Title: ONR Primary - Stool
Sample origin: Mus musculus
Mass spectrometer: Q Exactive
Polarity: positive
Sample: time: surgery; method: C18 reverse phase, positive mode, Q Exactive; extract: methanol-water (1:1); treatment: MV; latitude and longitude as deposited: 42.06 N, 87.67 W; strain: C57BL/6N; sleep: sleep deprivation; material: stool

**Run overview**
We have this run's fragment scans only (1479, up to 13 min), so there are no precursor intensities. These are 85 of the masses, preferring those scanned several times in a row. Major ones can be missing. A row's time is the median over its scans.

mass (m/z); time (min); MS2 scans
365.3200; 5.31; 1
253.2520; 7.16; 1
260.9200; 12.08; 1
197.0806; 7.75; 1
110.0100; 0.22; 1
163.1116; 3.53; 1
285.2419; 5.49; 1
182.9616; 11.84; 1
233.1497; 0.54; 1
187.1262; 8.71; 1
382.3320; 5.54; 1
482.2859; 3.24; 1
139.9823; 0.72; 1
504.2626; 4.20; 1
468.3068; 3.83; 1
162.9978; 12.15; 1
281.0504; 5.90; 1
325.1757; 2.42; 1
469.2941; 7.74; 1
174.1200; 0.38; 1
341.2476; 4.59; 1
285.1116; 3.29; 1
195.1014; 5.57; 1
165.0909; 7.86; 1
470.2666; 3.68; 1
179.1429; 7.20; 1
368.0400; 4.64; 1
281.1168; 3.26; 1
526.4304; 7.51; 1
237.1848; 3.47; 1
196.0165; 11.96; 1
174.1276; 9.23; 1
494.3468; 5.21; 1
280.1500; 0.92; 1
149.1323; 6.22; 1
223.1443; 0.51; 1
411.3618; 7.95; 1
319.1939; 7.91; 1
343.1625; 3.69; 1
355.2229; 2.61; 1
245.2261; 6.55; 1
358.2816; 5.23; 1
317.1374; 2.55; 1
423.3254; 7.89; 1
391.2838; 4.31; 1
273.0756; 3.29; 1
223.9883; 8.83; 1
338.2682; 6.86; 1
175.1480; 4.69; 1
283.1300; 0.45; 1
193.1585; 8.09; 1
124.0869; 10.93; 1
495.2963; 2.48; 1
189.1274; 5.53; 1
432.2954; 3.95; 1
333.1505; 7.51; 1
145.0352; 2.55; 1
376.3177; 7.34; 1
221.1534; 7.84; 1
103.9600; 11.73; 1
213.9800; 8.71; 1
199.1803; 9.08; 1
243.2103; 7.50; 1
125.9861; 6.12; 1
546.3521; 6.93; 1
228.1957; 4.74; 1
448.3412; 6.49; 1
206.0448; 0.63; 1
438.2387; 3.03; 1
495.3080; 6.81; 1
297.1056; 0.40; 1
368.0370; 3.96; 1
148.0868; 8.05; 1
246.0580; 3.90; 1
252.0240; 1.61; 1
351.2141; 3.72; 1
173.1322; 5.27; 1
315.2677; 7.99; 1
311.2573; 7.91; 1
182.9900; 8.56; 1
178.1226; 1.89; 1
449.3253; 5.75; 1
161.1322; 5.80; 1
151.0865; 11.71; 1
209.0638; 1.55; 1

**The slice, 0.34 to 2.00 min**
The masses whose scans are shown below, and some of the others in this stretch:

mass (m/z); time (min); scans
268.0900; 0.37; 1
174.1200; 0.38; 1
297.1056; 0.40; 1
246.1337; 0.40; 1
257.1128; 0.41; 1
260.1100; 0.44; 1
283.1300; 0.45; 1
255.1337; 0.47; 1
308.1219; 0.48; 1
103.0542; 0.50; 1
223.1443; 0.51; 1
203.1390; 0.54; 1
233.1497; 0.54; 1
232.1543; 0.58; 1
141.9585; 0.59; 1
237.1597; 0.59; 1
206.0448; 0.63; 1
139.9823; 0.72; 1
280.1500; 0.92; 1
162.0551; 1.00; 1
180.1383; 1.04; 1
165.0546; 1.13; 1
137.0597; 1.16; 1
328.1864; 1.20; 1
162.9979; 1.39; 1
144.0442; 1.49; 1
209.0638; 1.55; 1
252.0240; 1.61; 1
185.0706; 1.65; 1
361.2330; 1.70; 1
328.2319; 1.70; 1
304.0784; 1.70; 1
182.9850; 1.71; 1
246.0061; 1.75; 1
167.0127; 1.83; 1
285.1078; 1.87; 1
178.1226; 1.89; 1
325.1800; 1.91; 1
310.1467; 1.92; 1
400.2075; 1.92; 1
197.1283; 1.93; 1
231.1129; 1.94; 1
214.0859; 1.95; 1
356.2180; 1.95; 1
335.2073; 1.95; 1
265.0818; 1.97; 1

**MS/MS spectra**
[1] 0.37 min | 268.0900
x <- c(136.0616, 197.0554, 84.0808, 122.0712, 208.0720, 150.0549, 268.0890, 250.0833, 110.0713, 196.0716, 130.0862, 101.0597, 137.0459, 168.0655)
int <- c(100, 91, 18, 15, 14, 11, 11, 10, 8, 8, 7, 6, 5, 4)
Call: By mass alone: 137.0459 C5H5N4O+, 136.0616 C5H6N5+, 130.0862 C6H12NO2+, 122.0712 C6H8N3+, 110.0713 C5H8N3+, 101.0597 C5H9O2+, 84.0808 C5H10N+. Commonly read as 136.0616 (protonated adenine), 84.0808 (lysine or pipecolate immonium), though other structures fit.

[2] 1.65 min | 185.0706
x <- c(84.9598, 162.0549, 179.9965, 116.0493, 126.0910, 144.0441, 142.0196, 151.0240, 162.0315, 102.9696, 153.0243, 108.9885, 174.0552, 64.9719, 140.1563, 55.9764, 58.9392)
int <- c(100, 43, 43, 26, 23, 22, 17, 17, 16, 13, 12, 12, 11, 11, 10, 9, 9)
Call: Tentative composition C11H9N2O+. This ion alone may not settle the call. Much of the strong signal is not assigned to this ion.

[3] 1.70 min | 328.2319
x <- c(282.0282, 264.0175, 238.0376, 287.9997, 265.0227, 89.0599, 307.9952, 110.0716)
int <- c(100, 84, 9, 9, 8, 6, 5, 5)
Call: By mass alone: 110.0716 C5H8N3+, 89.0599 C4H9O2+.

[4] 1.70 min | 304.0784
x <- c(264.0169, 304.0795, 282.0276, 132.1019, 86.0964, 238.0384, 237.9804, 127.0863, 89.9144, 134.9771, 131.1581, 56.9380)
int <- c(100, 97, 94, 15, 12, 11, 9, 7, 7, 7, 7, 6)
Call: By mass alone: 132.1019 C6H14NO2+, 127.0863 C6H11N2O+, 86.0964 C5H12N+.

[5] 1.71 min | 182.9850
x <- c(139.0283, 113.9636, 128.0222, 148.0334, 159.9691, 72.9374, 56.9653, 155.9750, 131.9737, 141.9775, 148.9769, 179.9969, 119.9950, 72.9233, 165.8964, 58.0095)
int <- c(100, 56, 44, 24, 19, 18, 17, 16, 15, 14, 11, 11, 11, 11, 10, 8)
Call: Likely inorganic or metal-containing ion. This scan alone may not settle the call. Confidence 0.78.

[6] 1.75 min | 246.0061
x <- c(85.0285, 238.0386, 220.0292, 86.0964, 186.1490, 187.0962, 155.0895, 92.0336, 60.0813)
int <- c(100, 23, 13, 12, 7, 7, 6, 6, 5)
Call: Formula candidates: C8H8NO6S+ 0.56. Top candidate: [M+H]+ of C8H7NO6S. By mass alone: 85.0285 C4H5O2+. Commonly read as 85.0285 (the acylcarnitine marker), though other structures fit.

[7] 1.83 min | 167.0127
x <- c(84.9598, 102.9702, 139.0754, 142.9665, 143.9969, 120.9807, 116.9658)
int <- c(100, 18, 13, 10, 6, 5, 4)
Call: Reads as calcium adduct ion (CaC5H7N2O2+). Confidence 0.86.

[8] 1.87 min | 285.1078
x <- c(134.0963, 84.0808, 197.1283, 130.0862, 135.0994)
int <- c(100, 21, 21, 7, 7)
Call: Formula candidates: C12H17N2O6+ 0.85. Top candidate: [M+H]+ of C12H16N2O6. If C12H17N2O6+: assigned ions: 197.1283 C10H17N2O2+, 134.0963 C9H12N+, 130.0862 C6H12NO2+, 84.0808 C5H10N+.

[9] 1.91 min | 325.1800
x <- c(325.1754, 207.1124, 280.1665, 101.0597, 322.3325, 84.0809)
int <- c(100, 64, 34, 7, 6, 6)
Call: By mass alone: 101.0597 C5H9O2+, 84.0809 C5H10N+.

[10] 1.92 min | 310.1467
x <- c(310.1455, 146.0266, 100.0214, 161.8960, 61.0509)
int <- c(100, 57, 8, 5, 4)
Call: Tentative composition C16H24NO3S+. This scan alone may not settle the call. Confidence 0.69.
Annotated peaks: 100.0214: C4H6NS+; 146.0266: C5H8NO2S+; 310.1455: C16H24NO3S+ (precursor)
Chance of each structure for C16H23NO3S [M+H]+: CCC(C)(C)c1ccc(OCC2NC(C(=O)O)CS2)cc1: 0.15; Cc1ccc(C(C)(C)C)c(OCC2NC(C(=O)O)CS2)c1: 0.03; not listed: 0.82

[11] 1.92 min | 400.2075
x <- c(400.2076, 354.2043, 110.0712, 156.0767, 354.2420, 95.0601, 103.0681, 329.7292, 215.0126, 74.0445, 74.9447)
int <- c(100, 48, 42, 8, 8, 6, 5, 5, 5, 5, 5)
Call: Tentative composition C18H30N3O7+. This scan alone may not settle the call.

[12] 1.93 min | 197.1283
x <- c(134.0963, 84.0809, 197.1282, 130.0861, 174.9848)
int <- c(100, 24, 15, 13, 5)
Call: Likely alpha-Amino-1H-pyrrole-1-hexanoic acid, NC(CCCCn1cccc1)C(=O)O (C10H16N2O2, [M+H]+). Confidence 0.72. Class: Carboxylic acids and derivatives.
Annotated peaks: 84.0809: C5H10N+; 130.0861: C6H12NO2+ (C4H5N lost); 134.0963: C9H12N+ (CH5NO2 lost); 197.1282: C10H17N2O2+ (precursor)
Chance of each structure for C10H16N2O2 [M+H]+: alpha-Amino-1H-pyrrole-1-hexanoic acid, NC(CCCCn1cccc1)C(=O)O: 0.72; not listed: 0.28

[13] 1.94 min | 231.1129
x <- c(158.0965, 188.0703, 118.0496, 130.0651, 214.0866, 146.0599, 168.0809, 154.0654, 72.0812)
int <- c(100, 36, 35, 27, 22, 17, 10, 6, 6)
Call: Tetrahydroharman-3-carboxylic acid, C13H14N2O2, [M+H]+, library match (level 2). SMILES CC1NC(C(=O)O)Cc2c1[nH]c1ccccc21. Belongs to Alkaloids and derivatives > Harmala alkaloids.
Annotated peaks: 130.0651: C9H8N+ indolylmethyl (quinolinium); 146.0599: C9H8NO+ (C4H7NO lost); 154.0654: C11H8N+ (C2H7NO2 lost); 158.0965: C11H12N+ (C2H3NO2 lost); 168.0809: C12H10N+ (CH5NO2 lost); 188.0703: C11H10NO2+ (C2H5N lost); 214.0866: C13H12NO2+ (NH3 lost)

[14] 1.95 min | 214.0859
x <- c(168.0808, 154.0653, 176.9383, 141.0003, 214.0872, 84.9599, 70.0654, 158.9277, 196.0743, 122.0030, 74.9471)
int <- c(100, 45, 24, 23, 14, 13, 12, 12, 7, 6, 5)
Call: Elutes with scan 13, and together they fit one molecule, C13H14N2O2, as [M+H]+ there and [M+H-NH3]+ here. The ion is then C13H12NO2+.
Annotated peaks: 154.0653: C11H8N+ (C2H4O2 lost); 168.0808: C12H10N+ (CH2O2 lost); 214.0872: C13H12NO2+ (precursor)

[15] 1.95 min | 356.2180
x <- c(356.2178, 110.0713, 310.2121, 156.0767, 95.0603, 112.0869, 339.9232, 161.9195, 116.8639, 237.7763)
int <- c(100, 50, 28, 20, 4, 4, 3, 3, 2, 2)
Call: Tentative composition C17H30N3O5+. Confidence 0.89. Class: Carboxylic acids and derivatives. This scan alone may not settle the call.
Annotated peaks: 95.0603: C5H7N2+; 110.0713: C5H8N3+; 112.0869: C5H10N3+; 156.0767: C6H10N3O2+; 310.2121: C16H28N3O3+ (CH2O2 lost); 356.2178: C17H30N3O5+ (precursor)

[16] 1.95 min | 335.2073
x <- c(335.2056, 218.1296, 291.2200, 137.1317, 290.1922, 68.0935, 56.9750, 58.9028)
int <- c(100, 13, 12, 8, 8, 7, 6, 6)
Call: Tentative composition C17H27N4O3+. This scan alone may not settle the call.

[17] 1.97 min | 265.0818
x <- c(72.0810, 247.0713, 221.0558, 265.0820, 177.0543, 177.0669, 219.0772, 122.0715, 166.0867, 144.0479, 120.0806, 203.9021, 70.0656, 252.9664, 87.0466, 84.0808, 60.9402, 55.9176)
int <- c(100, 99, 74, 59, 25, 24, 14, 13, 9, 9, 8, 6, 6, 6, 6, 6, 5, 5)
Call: Tentative composition C12H13N2O5+. Confidence 0.64.
Annotated peaks: 70.0656: C4H8N+; 120.0806: C8H10N+; 166.0867: C9H12NO2+ (C3HNO3 lost); 177.0543: C10H9O3+ (C2H4N2O2 lost); 219.0772: C11H11N2O3+ (CH2O2 lost); 221.0558: C10H9N2O4+ (C2H4O lost); 247.0713: C12H11N2O4+ (H2O lost); 265.0820: C12H13N2O5+ (precursor)

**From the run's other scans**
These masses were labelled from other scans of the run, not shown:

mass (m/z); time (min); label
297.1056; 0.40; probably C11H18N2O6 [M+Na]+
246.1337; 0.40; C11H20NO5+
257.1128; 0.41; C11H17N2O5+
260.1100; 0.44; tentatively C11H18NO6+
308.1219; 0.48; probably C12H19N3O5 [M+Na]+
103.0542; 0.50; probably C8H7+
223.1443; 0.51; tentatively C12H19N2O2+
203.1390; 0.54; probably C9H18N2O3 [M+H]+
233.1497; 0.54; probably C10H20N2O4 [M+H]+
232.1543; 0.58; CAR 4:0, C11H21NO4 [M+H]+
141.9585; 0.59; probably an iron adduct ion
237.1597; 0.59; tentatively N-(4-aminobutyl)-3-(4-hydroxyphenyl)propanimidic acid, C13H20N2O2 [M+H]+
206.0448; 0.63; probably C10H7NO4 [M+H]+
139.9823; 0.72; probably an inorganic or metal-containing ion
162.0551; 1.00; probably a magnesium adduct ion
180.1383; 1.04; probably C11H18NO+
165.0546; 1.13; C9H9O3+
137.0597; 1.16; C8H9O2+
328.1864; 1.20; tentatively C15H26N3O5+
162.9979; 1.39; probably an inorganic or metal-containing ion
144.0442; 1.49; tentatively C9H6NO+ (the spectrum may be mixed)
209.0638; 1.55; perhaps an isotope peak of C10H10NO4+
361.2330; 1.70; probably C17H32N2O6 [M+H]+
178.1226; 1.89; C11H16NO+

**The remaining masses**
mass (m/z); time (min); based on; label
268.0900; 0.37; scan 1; unlabelled
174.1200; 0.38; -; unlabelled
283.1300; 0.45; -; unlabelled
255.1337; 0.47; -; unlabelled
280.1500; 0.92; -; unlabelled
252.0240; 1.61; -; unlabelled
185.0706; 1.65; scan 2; tentatively C11H9N2O+ (the spectrum may be mixed)
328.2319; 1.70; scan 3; unlabelled
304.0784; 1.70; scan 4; unlabelled
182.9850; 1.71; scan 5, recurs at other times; probably an inorganic or metal-containing ion (perhaps background, or a peak's tail)
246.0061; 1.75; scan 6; unlabelled
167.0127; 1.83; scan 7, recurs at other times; probably a calcium adduct ion (perhaps background, or a peak's tail)
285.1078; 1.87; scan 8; unlabelled
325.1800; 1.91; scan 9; unlabelled
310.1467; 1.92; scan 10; tentatively C16H24NO3S+
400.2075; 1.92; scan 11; tentatively C18H30N3O7+
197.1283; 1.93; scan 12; likely alpha-Amino-1H-pyrrole-1-hexanoic acid, C10H16N2O2 [M+H]+
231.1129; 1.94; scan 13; putatively Tetrahydroharman-3-carboxylic acid, C13H14N2O2 [M+H]+
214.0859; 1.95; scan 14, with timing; probably [M+H-NH3]+ of the molecule that gives 231.1129 (putatively Tetrahydroharman-3-carboxylic acid)
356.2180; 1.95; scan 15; tentatively C17H30N3O5+
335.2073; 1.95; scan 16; tentatively C17H27N4O3+
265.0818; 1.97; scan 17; tentatively C12H13N2O5+

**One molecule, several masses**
- At 1.94 min, 2 masses probably come from one molecule, putatively Tetrahydroharman-3-carboxylic acid (C13H14N2O2): 231.1129 [M+H]+ and 214.0859 [M+H-NH3]+.